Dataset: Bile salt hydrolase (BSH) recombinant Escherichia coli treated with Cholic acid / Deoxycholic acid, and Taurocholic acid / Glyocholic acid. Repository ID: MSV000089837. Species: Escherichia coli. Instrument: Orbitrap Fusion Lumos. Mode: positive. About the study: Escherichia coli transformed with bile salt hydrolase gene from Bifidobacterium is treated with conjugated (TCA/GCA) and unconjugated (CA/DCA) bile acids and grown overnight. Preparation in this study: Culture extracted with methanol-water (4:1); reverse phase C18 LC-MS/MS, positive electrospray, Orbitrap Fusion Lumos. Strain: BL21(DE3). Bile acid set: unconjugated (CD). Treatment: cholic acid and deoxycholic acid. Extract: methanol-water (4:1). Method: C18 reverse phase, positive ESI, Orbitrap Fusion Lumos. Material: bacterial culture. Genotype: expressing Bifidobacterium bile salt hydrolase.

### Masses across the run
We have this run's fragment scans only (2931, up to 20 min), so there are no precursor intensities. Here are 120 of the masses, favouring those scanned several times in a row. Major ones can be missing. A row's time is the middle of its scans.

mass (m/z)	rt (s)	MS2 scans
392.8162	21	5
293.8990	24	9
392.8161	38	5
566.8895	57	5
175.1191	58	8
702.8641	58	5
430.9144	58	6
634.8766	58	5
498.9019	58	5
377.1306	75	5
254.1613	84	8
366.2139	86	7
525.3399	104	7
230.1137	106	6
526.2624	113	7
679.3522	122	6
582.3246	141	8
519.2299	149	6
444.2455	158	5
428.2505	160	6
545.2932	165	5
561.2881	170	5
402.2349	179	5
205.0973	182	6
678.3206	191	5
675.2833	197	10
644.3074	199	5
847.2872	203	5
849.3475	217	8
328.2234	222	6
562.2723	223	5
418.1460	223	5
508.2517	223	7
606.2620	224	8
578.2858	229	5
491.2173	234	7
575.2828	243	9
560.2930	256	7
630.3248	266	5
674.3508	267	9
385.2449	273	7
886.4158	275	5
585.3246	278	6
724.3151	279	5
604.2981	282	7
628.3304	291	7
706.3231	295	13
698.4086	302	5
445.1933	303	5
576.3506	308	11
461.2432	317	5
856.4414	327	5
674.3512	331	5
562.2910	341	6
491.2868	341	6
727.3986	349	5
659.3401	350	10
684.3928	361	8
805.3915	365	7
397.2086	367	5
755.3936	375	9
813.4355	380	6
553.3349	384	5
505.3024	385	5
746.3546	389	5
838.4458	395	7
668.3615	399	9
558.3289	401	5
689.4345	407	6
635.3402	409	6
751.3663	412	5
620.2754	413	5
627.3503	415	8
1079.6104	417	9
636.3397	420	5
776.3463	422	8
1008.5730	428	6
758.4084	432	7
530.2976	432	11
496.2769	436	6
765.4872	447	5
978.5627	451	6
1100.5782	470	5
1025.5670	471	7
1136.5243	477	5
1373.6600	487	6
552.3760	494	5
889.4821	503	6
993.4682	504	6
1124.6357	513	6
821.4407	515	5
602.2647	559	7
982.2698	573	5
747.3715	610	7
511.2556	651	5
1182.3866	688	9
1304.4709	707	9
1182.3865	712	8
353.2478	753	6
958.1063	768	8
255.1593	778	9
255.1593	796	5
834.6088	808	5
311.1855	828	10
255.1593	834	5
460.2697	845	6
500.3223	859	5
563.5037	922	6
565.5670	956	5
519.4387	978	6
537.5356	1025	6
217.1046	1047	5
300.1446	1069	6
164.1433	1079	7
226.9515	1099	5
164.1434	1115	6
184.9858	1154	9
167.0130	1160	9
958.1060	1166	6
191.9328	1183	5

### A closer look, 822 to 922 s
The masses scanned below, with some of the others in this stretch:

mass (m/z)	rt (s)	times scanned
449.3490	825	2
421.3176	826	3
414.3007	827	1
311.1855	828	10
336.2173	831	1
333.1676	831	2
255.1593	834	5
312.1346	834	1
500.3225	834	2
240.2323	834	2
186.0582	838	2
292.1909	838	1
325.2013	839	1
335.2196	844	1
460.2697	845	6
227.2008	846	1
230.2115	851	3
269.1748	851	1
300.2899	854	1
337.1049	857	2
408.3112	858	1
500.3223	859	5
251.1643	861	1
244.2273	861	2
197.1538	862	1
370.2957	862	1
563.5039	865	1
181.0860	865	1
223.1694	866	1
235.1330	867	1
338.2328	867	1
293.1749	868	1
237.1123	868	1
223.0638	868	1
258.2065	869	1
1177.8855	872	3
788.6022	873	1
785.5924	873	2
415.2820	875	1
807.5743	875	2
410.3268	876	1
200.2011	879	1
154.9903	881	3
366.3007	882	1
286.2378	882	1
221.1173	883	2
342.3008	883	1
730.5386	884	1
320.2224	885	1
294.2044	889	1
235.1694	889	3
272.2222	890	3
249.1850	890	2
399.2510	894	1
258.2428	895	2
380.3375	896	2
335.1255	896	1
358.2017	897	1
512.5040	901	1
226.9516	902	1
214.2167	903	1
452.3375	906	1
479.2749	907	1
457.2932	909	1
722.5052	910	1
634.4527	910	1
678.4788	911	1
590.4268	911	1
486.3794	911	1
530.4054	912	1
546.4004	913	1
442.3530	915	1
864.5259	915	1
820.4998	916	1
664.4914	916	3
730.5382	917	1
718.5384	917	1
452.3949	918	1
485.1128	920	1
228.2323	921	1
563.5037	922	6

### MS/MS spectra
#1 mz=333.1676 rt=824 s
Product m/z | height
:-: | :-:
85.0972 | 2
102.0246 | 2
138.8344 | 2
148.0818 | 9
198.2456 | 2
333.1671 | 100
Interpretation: Ion formula probably C17H26NaO5+. This ion alone may not settle the call.

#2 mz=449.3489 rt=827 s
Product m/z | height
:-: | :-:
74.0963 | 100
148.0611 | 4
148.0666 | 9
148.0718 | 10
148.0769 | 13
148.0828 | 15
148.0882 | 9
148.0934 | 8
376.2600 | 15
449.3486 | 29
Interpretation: Low-mass fragments fit 74.0963 C4H12N+. Formula candidates: C25H45N4O3+, score 0.10.

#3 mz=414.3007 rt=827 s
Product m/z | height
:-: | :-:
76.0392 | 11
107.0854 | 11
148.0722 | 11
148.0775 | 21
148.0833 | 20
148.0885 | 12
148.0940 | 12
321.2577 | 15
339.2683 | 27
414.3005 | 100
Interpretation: Ion formula probably C26H40NO3+.
Peaks:
  414.3005 = C26H40NO3+ precursor
  339.2683 = C24H35O+
  321.2577 = C24H33+
  107.0854 = C8H11+
  76.0392 = C2H6NO2+

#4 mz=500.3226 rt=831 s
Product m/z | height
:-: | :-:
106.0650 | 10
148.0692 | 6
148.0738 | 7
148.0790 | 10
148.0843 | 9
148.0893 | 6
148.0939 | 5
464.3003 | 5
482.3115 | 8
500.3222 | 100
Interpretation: Neutral losses: H2O to 482.3115, 2 H2O to 464.3003. Low-mass fragments fit 106.0650 C7H8N+.

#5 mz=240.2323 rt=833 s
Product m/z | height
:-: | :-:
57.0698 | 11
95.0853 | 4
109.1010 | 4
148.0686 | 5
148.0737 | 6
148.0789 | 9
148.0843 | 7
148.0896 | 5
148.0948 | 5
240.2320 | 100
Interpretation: Ion formula probably C15H30NO+. This scan alone may not settle the call.

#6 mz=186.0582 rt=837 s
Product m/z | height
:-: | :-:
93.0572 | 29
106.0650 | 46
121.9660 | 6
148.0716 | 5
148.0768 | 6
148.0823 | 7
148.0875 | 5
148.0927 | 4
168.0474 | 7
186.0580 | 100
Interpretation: Neutral losses: H2O to 168.0474. Low-mass fragments fit 106.0650 C7H8N+. Formula candidates: C8H12NO2S+, score 0.44.

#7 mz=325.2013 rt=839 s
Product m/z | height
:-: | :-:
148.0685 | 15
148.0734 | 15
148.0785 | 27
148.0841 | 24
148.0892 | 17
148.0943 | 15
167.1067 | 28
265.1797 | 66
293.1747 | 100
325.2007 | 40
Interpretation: Likely formula C18H28O5 ([M+H]+, ion C18H29O5+).
Peaks:
  325.2007 = C18H29O5+ precursor
  293.1747 = C17H25O4+
  265.1797 = C16H25O3+
  167.1067 = C10H15O2+

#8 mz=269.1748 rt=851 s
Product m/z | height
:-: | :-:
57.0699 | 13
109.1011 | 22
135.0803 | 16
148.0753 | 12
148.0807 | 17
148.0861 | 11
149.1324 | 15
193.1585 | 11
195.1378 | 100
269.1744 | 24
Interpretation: Likely formula C15H24O4 ([M+H]+, ion C15H25O4+).
Peaks:
  269.1744 = C15H25O4+ precursor
  195.1378 = C12H19O2+
  193.1585 = C13H21O+
  149.1324 = C11H17+
  135.0803 = C9H11O+
  109.1011 = C8H13+
  57.0699 = C4H9+

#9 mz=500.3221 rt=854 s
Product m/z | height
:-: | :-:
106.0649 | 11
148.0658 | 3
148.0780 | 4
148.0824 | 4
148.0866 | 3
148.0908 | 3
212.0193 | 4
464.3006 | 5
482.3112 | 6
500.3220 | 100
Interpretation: Ion formula probably C26H46NO8+.

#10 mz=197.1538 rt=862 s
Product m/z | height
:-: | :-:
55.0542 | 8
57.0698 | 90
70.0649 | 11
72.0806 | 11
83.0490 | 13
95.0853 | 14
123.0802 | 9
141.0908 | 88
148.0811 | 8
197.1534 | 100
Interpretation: Neutral losses: C4H8 to 141.0908. Low-mass fragments fit 141.0908 C8H13O2+, 123.0802 C8H11O+, 95.0853 C7H11+, 83.0490 C5H7O+, 57.0698 C4H9+, 55.0542 C4H7+.

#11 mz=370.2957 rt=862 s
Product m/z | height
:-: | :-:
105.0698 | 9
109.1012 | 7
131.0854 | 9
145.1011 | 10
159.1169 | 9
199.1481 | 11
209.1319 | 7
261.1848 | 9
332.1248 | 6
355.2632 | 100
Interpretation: Ion formula probably C21H40NO4+. This spectrum alone may not be enough to confirm it. Much of the strong signal is not assigned to this ion.

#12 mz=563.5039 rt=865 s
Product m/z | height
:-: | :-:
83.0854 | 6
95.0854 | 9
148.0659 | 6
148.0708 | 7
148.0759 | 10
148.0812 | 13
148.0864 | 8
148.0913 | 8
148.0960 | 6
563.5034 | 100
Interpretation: Ion formula probably C36H67O4+. This spectrum alone may not be enough to confirm it.

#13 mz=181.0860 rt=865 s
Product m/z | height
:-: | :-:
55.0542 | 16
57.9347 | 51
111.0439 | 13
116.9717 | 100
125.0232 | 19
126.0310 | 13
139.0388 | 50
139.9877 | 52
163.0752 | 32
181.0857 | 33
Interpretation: Likely formula C10H12O3 ([M+H]+, ion C10H13O3+). Much of the strong signal is not assigned to this ion.

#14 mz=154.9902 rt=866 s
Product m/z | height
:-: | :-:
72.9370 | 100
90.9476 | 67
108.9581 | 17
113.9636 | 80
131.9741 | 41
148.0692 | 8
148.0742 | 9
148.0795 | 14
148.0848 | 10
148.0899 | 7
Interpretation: Reads as inorganic or metal-containing ion.

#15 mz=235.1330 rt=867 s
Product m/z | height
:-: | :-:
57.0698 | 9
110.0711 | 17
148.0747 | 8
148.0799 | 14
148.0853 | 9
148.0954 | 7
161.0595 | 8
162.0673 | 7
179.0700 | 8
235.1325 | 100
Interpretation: Neutral losses: C4H8 to 179.0700. Low-mass fragments fit 57.0698 C4H9+.

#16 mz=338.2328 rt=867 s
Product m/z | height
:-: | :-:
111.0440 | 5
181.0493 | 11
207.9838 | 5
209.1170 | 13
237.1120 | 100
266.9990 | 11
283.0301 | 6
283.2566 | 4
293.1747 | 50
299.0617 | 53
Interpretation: Ion formula probably C19H32NO4+.
Peaks:
  293.1747 = C17H25O4+
  237.1120 = C13H17O4+
  209.1170 = C12H17O3+
  181.0493 = C9H9O4+
  111.0440 = C6H7O2+

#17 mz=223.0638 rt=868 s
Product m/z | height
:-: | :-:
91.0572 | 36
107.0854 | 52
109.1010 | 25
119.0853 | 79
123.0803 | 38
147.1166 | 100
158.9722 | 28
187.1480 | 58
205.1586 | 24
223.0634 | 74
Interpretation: Low-mass fragments fit 119.0853 C9H11+, 107.0854 C8H11+.

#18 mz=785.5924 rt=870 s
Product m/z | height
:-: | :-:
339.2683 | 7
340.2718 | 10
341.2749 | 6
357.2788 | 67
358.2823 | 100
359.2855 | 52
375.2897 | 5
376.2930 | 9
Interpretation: Ion formula C48H81O8+; adduct and structure open. Much of the strong signal is not assigned to this ion.

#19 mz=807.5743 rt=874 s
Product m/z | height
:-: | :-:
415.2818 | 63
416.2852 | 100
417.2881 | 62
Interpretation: Ion formula probably C48H80NaO8+.

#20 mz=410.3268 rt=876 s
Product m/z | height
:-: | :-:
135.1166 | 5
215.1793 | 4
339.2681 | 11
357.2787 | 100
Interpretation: [M+NH4]+ of C24H40O4: ChenoDeoxyCholic acid, CC(CCC(=O)O)C1CCC2C3C(O)CC4CC(O)CCC4(C)C3CCC12C, or an isomer much like it. Class: Steroids and steroid derivatives.
Peaks:
  357.2787 = C24H37O2+
  339.2681 = C24H35O+
  215.1793 = C16H23+
  135.1166 = C10H15+

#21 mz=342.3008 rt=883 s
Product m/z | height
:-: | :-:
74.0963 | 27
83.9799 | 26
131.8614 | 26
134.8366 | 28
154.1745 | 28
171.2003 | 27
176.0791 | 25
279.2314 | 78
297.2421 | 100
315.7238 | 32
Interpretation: Ion formula probably C20H40NO3+.

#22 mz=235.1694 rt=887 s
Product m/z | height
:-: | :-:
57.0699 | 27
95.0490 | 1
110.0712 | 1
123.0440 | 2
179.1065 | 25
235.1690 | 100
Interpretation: [M+H]+ of C15H22O2, probably 3,5-Ditert-butyl-4-hydroxybenzaldehyde, CC(C)(C)c1cc(C=O)cc(C(C)(C)C)c1O.
Peaks:
  235.1690 = C15H23O2+ precursor
  179.1065 = C11H15O2+ (piece *c1cc(C=O)cc(C(C)(C)C)c1O)
  123.0440 = C7H7O2+
  95.0490 = C6H7O+
  57.0699 = C4H9+ (piece *C(C)(C)C)
Ranked candidates for C15H22O2 [M+H]+:
  3,5-Ditert-butyl-4-hydroxybenzaldehyde, CC(C)(C)c1cc(C=O)cc(C(C)(C)C)c1O: 88%
  3,5-Di-tert-butylsalicylaldehyde, CC(C)(C)c1cc(C=O)c(O)c(C(C)(C)C)c1: 6%
  none of these: 6%

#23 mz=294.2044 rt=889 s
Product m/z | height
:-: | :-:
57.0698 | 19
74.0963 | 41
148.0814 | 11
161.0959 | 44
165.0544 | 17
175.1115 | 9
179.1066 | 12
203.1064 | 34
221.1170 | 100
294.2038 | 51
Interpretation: Ion formula C15H29NNaO3+; adduct and structure open. This ion alone may not settle the call.

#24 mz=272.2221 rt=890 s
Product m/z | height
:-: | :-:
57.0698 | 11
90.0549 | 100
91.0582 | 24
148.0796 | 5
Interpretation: Likely formula C15H29NO3 ([M+H]+, ion C15H30NO3+). Class: Carboxylic acids and derivatives.
Peaks:
  90.0549 = C3H8NO2+
  57.0698 = C4H9+
Ranked candidates for C15H29NO3 [M+H]+:
  2-(dodecanoylamino)propanoic acid, CCCCCCCCCCCC(=O)NC(C)C(=O)O: 20%
  N-Dodecanoyl-N-methylglycine, CCCCCCCCCCCC(=O)N(C)CC(=O)O: 14%
  none of these: 66%

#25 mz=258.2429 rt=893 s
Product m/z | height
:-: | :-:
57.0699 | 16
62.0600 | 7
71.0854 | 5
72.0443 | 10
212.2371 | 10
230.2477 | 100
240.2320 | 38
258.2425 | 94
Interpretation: Likely formula C15H31NO2 ([M+H]+, ion C15H32NO2+). Class: Carboxylic acids and derivatives.
Peaks:
  258.2425 = C15H32NO2+ precursor
  240.2320 = C15H30NO+
  230.2477 = C14H32NO+
  212.2371 = C14H30N+
  72.0443 = C3H6NO+
  71.0854 = C5H11+
  62.0600 = C2H8NO+
  57.0699 = C4H9+
Ranked candidates for C15H31NO2 [M+H]+:
  CCCCCCCCCCCCN(C=O)CCO (in silico): 20%
  none of these: 80%

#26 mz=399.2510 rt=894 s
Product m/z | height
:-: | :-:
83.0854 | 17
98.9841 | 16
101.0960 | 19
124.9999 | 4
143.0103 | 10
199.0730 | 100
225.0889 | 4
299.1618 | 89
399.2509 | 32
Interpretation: C18H39O7P, seen as [M+H]+. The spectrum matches Tri(butoxyethyl)phosphate, CCCCOCCOP(=O)(OCCOCCCC)OCCOCCCC (MSI level 2). A positional isomer or stereoisomer could give the same spectrum. Belongs to Organic acids and derivatives / Organic phosphoric acids and derivatives.
Peaks:
  399.2509 = C18H40O7P+ precursor
  299.1618 = C12H28O6P+ (piece *OP(=O)(OCCOCCCC)OCCOCCCC)
  225.0889 = C8H18O5P+
  199.0730 = C6H16O5P+
  143.0103 = C2H8O5P+
  124.9999 = C2H6O4P+
  101.0960 = C6H13O+ (piece *CCOCCCC)
  98.9841 = H4O4P+
  83.0854 = C6H11+

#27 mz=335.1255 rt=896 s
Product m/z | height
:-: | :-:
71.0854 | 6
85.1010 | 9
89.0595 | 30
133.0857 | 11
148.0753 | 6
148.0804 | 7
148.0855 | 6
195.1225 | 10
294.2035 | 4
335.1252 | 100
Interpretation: Low-mass fragments fit 133.0857 C6H13O3+, 89.0595 C4H9O2+, 85.1010 C6H13+, 71.0854 C5H11+. Commonly read as 133.0857 (polyethylene glycol unit), 89.0595 (polyethylene glycol unit), though other structures fit.

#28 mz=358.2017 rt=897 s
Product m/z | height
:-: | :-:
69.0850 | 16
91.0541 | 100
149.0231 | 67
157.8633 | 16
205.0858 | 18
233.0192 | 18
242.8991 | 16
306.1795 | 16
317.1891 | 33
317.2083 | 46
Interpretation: Ion formula probably C21H28NO4+.

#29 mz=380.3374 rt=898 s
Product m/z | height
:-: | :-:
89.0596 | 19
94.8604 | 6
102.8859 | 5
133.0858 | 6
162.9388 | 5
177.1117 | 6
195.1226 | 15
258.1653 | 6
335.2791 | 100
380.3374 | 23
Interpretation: Tentatively 3,6,9,12-Tetraoxatetracosan-1-ol, CCCCCCCCCCCCOCCOCCOCCOCCO or a related isomer (C20H42O5, [M+NH4]+). Class: Organooxygen compounds. This scan alone may not settle the call.
Peaks:
  380.3374 = C20H46NO5+ precursor
  335.2791 = C18H39O5+
  195.1226 = C8H19O5+

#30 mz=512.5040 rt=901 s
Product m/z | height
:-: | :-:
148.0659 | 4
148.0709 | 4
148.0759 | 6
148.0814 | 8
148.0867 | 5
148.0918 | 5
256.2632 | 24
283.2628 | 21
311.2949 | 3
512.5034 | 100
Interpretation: Ion formula C32H66NO3+; adduct and structure open.
Peaks:
  512.5034 = C32H66NO3+ precursor
  311.2949 = C20H39O2+
  283.2628 = C18H35O2+
  256.2632 = C16H34NO+

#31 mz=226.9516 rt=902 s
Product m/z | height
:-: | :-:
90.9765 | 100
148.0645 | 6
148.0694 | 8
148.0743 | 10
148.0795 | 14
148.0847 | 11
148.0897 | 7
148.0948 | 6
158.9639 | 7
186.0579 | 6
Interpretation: Reads as salt cluster ion.

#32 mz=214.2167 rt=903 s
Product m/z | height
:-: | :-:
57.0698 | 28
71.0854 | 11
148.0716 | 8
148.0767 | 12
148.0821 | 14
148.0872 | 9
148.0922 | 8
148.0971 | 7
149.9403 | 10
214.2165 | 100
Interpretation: Ion formula probably C13H28NO+.

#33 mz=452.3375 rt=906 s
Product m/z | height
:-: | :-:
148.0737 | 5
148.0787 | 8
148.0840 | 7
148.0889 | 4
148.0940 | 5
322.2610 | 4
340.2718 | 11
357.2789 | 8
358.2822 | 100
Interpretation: Ion formula C26H46NO5+; adduct and structure open. This scan alone may not settle the call. Much of the strong signal is not assigned to this ion.

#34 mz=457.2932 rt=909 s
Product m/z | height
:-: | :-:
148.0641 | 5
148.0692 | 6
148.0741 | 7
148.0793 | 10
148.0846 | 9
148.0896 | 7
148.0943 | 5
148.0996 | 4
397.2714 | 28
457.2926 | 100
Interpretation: Ion formula C26H42NaO5+; adduct and structure open. This ion alone may not settle the call.

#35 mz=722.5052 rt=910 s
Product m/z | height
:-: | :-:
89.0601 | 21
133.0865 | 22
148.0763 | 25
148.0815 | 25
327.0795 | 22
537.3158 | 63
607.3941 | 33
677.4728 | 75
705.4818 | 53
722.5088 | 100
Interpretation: Low-mass fragments fit 89.0601 C4H9O2+. Commonly read as 89.0601 (polyethylene glycol unit), though other structures fit.

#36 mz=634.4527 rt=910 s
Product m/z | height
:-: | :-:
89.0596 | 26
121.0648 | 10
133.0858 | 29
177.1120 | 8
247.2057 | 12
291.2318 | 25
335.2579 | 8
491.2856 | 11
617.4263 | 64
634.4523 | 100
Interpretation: [M+NH4]+ of C33H60O10; best candidate, uncertain: Nonoxynol-9, CCCCCCCCCc1ccc(OCCOCCOCCOCCOCCOCCOCCOCCOCCO)cc1. Class: Phenol ethers.
Peaks:
  634.4523 = C33H64NO10+ precursor
  617.4263 = C33H61O10+
  491.2856 = C24H43O10+
  335.2579 = C21H35O3+
  291.2318 = C19H31O2+
  247.2057 = C17H27O+
  177.1120 = C8H17O4+
  133.0858 = C6H13O3+
  121.0648 = C8H9O+
  89.0596 = C4H9O2+
Ranked candidates for C33H60O10 [M+NH4]+:
  Nonoxynol-9, CCCCCCCCCc1ccc(OCCOCCOCCOCCOCCOCCOCCOCCOCCO)cc1: 62%
  CCC(C)CCC(CC)c1ccc(OCCOCCOCCOCCOCCOCCOCCOCCOCCO)cc1: 7%
  CCC(C)CC(C)(CC)c1ccc(OCCOCCOCCOCCOCCOCCOCCOCCOCCO)cc1: 6%
  CCCCCCC(C)(C)c1ccc(OCCOCCOCCOCCOCCOCCOCCOCCOCCO)cc1: 4%
  none of these: 21%

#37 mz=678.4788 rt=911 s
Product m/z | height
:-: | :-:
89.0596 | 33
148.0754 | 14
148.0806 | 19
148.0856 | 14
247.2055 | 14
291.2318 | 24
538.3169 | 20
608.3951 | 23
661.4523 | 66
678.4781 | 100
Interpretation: Ion formula C35H68NO11+; adduct and structure open. Class: Phenol ethers.
Peaks:
  678.4781 = C35H68NO11+ precursor
  661.4523 = C35H65O11+
  291.2318 = C19H31O2+
  247.2055 = C17H27O+
  89.0596 = C4H9O2+

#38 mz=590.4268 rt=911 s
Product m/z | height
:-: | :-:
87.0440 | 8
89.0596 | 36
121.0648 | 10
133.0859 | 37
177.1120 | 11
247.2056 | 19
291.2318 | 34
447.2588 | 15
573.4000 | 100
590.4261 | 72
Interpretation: Tentatively CCCCCCCCCc1ccc(OCCOCCOCCOCCOCCOCCOCCOCCO)cc1 or a related isomer (C31H56O9, [M+NH4]+). This scan alone may not settle the call.
Peaks:
  590.4261 = C31H60NO9+ precursor
  573.4000 = C31H57O9+
  447.2588 = C22H39O9+
  291.2318 = C19H31O2+
  247.2056 = C17H27O+
  121.0648 = C8H9O+
  87.0440 = C4H7O2+
Ranked candidates for C31H56O9 [M+NH4]+:
  CCCCCCCCCc1ccc(OCCOCCOCCOCCOCCOCCOCCOCCO)cc1: 35%
  CCCCCCC(C)(C)c1ccc(OCCOCCOCCOCCOCCOCCOCCOCCO)cc1: 9%
  CCCCC(CCCC)c1ccc(OCCOCCOCCOCCOCCOCCOCCOCCO)cc1: 3%
  CCC(C)CCC(CC)c1ccc(OCCOCCOCCOCCOCCOCCOCCOCCO)cc1: 3%
  none of these: 50%

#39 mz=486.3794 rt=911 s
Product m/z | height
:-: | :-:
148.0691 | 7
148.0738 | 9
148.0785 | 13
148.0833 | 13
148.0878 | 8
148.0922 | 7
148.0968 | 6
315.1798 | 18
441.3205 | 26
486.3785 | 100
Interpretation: Ion formula C27H52NO6+; adduct and structure open. This scan alone may not settle the call.

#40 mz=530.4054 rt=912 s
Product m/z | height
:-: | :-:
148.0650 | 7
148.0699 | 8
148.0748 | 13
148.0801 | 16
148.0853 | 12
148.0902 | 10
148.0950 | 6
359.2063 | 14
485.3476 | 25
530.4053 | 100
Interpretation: Neutral losses: C2H7N to 485.3476.

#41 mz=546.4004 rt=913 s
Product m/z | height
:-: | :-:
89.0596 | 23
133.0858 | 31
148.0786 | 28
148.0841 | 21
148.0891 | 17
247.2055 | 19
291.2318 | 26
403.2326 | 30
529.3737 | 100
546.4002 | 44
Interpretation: [M+NH4]+ of C29H52O8; best candidate, uncertain: CCCCCCCCCc1ccc(OCCOCCOCCOCCOCCOCCOCCO)cc1.
Peaks:
  546.4002 = C29H56NO8+ precursor
  529.3737 = C29H53O8+
  403.2326 = C20H35O8+
  291.2318 = C19H31O2+
  247.2055 = C17H27O+
Ranked candidates for C29H52O8 [M+NH4]+:
  CCCCCCCCCc1ccc(OCCOCCOCCOCCOCCOCCOCCO)cc1: 66%
  none of these: 34%

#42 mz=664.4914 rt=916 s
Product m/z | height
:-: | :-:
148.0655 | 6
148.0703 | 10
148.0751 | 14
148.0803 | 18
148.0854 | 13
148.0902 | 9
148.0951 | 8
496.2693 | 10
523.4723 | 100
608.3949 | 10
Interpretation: Lipid: PE 30:0 (C35H70NO8P, [M+H]+).
Peaks:
  523.4723 = C33H63O4+

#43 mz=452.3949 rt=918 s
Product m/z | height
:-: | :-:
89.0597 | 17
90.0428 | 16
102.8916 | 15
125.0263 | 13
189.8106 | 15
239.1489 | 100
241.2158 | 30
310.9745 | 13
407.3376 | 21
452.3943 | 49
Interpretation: Ion formula probably C24H54NO6+.
Peaks:
  452.3943 = C24H54NO6+ precursor
  241.2158 = C15H29O2+
  239.1489 = C10H23O6+
Ranked candidates for C24H50O6 [M+NH4]+:
  CCCCCCCCCCCCCCOCCOCCOCCOCCOCCO: 42%
  none of these: 58%

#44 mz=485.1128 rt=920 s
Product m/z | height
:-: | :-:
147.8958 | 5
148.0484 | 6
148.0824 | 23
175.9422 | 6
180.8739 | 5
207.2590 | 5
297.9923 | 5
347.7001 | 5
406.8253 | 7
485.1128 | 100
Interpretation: Ion formula probably C23H21F3N2NaO3S+. This ion alone may not settle the call.

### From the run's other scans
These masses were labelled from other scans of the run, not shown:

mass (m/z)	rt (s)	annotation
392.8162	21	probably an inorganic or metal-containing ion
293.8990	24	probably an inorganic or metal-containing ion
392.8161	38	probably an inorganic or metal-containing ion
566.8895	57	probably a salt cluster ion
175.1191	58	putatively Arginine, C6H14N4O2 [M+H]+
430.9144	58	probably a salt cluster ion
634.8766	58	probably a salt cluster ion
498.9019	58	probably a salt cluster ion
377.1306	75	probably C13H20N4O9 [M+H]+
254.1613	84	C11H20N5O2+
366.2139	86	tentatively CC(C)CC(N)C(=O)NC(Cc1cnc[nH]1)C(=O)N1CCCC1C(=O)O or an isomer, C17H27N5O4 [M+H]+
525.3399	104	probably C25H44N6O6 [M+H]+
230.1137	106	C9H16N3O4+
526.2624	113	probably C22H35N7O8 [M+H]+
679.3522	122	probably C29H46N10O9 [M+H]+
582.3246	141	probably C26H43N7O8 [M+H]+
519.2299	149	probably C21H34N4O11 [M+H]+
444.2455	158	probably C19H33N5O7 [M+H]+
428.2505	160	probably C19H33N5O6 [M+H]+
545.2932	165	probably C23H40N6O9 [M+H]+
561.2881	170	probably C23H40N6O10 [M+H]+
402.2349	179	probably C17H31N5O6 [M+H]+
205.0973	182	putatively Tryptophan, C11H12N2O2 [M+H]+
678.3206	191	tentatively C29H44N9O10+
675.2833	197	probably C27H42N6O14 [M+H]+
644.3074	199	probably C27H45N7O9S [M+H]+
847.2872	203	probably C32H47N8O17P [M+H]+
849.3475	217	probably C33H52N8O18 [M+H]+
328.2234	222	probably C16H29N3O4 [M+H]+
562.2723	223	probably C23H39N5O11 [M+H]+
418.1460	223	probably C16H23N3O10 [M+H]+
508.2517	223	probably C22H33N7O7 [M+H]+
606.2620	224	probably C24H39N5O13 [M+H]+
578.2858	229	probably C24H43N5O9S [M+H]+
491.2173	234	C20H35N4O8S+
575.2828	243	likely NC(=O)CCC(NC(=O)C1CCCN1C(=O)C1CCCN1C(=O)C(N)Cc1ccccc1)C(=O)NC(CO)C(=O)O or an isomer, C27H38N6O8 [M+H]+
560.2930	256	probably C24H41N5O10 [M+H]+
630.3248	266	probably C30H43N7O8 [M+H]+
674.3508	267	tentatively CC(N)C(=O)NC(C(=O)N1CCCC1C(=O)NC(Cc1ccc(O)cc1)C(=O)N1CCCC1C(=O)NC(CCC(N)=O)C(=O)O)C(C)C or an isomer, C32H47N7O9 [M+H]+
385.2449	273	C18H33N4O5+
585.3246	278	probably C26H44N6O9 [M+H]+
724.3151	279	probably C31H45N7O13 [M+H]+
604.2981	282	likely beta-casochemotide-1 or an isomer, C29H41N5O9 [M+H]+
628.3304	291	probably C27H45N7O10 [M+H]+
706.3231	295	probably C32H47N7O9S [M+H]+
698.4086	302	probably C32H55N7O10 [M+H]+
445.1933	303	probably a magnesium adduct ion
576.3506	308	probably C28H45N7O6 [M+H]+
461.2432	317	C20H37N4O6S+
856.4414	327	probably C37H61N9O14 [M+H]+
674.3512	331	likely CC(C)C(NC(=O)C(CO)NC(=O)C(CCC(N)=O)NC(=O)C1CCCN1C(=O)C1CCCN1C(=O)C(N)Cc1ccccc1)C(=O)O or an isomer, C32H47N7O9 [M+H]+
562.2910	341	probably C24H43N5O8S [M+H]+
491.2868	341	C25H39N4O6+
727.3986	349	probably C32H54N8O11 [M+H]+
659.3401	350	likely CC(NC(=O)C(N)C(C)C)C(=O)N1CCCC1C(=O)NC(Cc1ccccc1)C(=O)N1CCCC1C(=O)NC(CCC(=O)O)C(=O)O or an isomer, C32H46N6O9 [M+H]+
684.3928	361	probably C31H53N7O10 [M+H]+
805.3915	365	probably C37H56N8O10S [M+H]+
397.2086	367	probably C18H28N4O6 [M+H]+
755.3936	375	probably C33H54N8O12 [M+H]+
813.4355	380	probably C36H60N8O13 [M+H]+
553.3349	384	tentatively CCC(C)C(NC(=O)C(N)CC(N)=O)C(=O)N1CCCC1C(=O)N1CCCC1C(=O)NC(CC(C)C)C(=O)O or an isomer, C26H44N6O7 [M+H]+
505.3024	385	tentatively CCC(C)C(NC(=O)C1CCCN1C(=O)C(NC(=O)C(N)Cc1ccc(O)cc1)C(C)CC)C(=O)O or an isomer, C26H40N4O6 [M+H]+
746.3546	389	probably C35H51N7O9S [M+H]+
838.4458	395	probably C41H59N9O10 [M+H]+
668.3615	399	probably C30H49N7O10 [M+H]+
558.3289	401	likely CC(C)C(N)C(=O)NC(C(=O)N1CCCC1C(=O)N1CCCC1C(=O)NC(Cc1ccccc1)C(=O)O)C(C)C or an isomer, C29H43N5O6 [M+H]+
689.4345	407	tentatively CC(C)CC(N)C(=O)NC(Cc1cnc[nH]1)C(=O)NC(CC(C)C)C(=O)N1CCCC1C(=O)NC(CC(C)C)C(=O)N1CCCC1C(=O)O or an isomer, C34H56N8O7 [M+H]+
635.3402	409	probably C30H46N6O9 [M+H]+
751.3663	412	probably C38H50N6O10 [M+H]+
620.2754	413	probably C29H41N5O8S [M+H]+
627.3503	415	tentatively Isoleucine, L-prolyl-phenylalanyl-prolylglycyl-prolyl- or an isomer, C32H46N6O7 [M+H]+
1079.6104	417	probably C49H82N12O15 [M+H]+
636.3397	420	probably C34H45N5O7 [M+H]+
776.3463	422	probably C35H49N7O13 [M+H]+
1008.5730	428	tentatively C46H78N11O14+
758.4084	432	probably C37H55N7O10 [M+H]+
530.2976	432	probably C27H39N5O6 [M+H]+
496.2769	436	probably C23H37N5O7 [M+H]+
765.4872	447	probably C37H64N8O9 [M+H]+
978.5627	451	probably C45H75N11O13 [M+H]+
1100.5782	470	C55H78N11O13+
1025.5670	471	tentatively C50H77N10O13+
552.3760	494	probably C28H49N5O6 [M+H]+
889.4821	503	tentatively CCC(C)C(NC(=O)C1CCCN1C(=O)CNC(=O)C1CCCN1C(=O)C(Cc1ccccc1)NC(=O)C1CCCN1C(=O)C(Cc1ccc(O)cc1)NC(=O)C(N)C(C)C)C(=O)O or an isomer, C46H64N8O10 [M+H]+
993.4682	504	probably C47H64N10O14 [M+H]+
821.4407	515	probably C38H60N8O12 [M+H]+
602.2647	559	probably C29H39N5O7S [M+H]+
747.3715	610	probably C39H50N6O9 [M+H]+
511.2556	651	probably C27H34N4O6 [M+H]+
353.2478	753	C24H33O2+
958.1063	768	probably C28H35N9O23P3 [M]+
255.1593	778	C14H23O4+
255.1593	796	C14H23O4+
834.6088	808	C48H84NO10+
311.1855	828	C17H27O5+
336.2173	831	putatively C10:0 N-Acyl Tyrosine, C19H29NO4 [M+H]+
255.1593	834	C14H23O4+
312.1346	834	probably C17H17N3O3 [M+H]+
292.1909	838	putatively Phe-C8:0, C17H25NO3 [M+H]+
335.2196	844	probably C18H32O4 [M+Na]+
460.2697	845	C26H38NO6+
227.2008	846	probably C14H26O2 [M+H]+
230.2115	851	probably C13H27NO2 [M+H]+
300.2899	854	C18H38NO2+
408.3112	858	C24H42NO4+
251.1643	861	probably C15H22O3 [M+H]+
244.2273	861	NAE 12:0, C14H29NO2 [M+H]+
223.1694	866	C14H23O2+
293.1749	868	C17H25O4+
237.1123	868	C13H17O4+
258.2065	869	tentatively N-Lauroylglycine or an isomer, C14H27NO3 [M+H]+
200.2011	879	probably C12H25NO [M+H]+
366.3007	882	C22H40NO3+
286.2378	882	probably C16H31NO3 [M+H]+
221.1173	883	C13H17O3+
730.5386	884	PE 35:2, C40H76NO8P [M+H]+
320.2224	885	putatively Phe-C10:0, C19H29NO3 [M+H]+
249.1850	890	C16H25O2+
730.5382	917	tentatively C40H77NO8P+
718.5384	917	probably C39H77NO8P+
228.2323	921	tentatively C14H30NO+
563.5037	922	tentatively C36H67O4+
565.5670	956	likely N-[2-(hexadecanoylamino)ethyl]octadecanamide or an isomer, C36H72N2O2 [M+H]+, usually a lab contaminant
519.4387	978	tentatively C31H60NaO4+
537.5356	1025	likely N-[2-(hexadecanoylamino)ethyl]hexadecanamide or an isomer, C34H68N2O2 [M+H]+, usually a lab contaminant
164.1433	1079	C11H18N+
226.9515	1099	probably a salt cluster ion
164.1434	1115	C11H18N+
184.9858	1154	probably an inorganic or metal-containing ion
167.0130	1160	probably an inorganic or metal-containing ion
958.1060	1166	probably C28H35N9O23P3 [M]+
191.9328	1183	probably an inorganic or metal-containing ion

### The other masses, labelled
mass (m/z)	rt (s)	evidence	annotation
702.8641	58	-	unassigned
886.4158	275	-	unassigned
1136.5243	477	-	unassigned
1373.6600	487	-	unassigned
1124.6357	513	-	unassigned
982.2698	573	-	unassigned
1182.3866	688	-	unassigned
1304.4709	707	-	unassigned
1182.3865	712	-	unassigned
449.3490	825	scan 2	unassigned
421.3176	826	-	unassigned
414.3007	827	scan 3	tentatively C26H40NO3+
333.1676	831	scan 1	tentatively C17H26NaO5+
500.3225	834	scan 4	unassigned
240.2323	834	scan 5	tentatively C15H30NO+
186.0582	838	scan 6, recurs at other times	unassigned (perhaps background, or a peak's tail)
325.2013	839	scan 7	probably C18H28O5 [M+H]+
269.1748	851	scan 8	probably C15H24O4 [M+H]+
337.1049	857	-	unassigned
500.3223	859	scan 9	tentatively C26H46NO8+
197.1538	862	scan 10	unassigned
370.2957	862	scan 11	tentatively C21H40NO4+ (the spectrum may be mixed)
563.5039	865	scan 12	tentatively C36H67O4+
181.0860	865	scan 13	probably C10H12O3 [M+H]+ (the spectrum may be mixed)
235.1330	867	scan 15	unassigned
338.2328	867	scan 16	tentatively C19H32NO4+
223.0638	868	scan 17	unassigned
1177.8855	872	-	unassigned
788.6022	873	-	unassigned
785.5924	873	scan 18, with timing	probably [2M+H]+ of the molecule that gives 410.3268 (ChenoDeoxyCholic acid or an isomer)
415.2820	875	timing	probably [M+Na]+ of the molecule that gives 410.3268 (ChenoDeoxyCholic acid or an isomer)
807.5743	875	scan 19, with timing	probably [2M+Na]+ of the molecule that gives 410.3268 (ChenoDeoxyCholic acid or an isomer)
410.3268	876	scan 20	ChenoDeoxyCholic acid or an isomer, C24H40O4 [M+NH4]+
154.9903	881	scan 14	probably an inorganic or metal-containing ion
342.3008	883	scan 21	tentatively C20H40NO3+
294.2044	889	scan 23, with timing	probably [M+Na]+ of the molecule that gives 272.2222 (C15H29NO3)
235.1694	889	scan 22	likely 3,5-Ditert-butyl-4-hydroxybenzaldehyde, C15H22O2 [M+H]+, usually a lab contaminant
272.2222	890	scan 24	probably C15H29NO3 [M+H]+
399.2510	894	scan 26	putatively Tri(butoxyethyl)phosphate, C18H39O7P [M+H]+, usually a lab contaminant
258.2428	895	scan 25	probably C15H31NO2 [M+H]+
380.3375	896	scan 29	tentatively 3,6,9,12-Tetraoxatetracosan-1-ol or an isomer, C20H42O5 [M+NH4]+, usually a lab contaminant
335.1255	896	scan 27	unassigned
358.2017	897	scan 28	tentatively C21H28NO4+
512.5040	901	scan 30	C32H66NO3+
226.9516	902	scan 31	probably a salt cluster ion
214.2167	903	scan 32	tentatively C13H28NO+
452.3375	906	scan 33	probably C26H46NO5+ (the spectrum may be mixed)
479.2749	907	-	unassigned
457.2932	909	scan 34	probably C26H42NaO5+
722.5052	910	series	probably an ethoxylated polymer, one of a series 44.026 Da apart in neutral mass
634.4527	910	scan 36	tentatively Nonoxynol-9, C33H60O10 [M+NH4]+, usually a lab contaminant
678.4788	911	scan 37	C35H68NO11+, in a PEG-type series, so probably a contaminant
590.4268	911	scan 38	tentatively CCCCCCCCCc1ccc(OCCOCCOCCOCCOCCOCCOCCOCCO)cc1 or an isomer, C31H56O9 [M+NH4]+, usually a lab contaminant
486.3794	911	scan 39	probably C27H52NO6+
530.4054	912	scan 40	unassigned
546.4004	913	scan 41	tentatively CCCCCCCCCc1ccc(OCCOCCOCCOCCOCCOCCOCCO)cc1, C29H52O8 [M+NH4]+, usually a lab contaminant
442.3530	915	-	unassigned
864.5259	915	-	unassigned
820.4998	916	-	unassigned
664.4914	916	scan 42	PE 30:0, C35H70NO8P [M+H]+
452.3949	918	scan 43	tentatively C24H54NO6+
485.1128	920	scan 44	tentatively C23H21F3N2NaO3S+
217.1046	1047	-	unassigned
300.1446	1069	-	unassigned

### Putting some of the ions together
- At 876 s, 4 masses probably come from one molecule, ChenoDeoxyCholic acid or an isomer (C24H40O4): 410.3268 [M+NH4]+, 415.2820 [M+Na]+, 785.5924 [2M+H]+ and 807.5743 [2M+Na]+.
- At 890 s, 2 masses probably come from one molecule, C15H29NO3: 272.2222 [M+H]+ and 294.2044 [M+Na]+.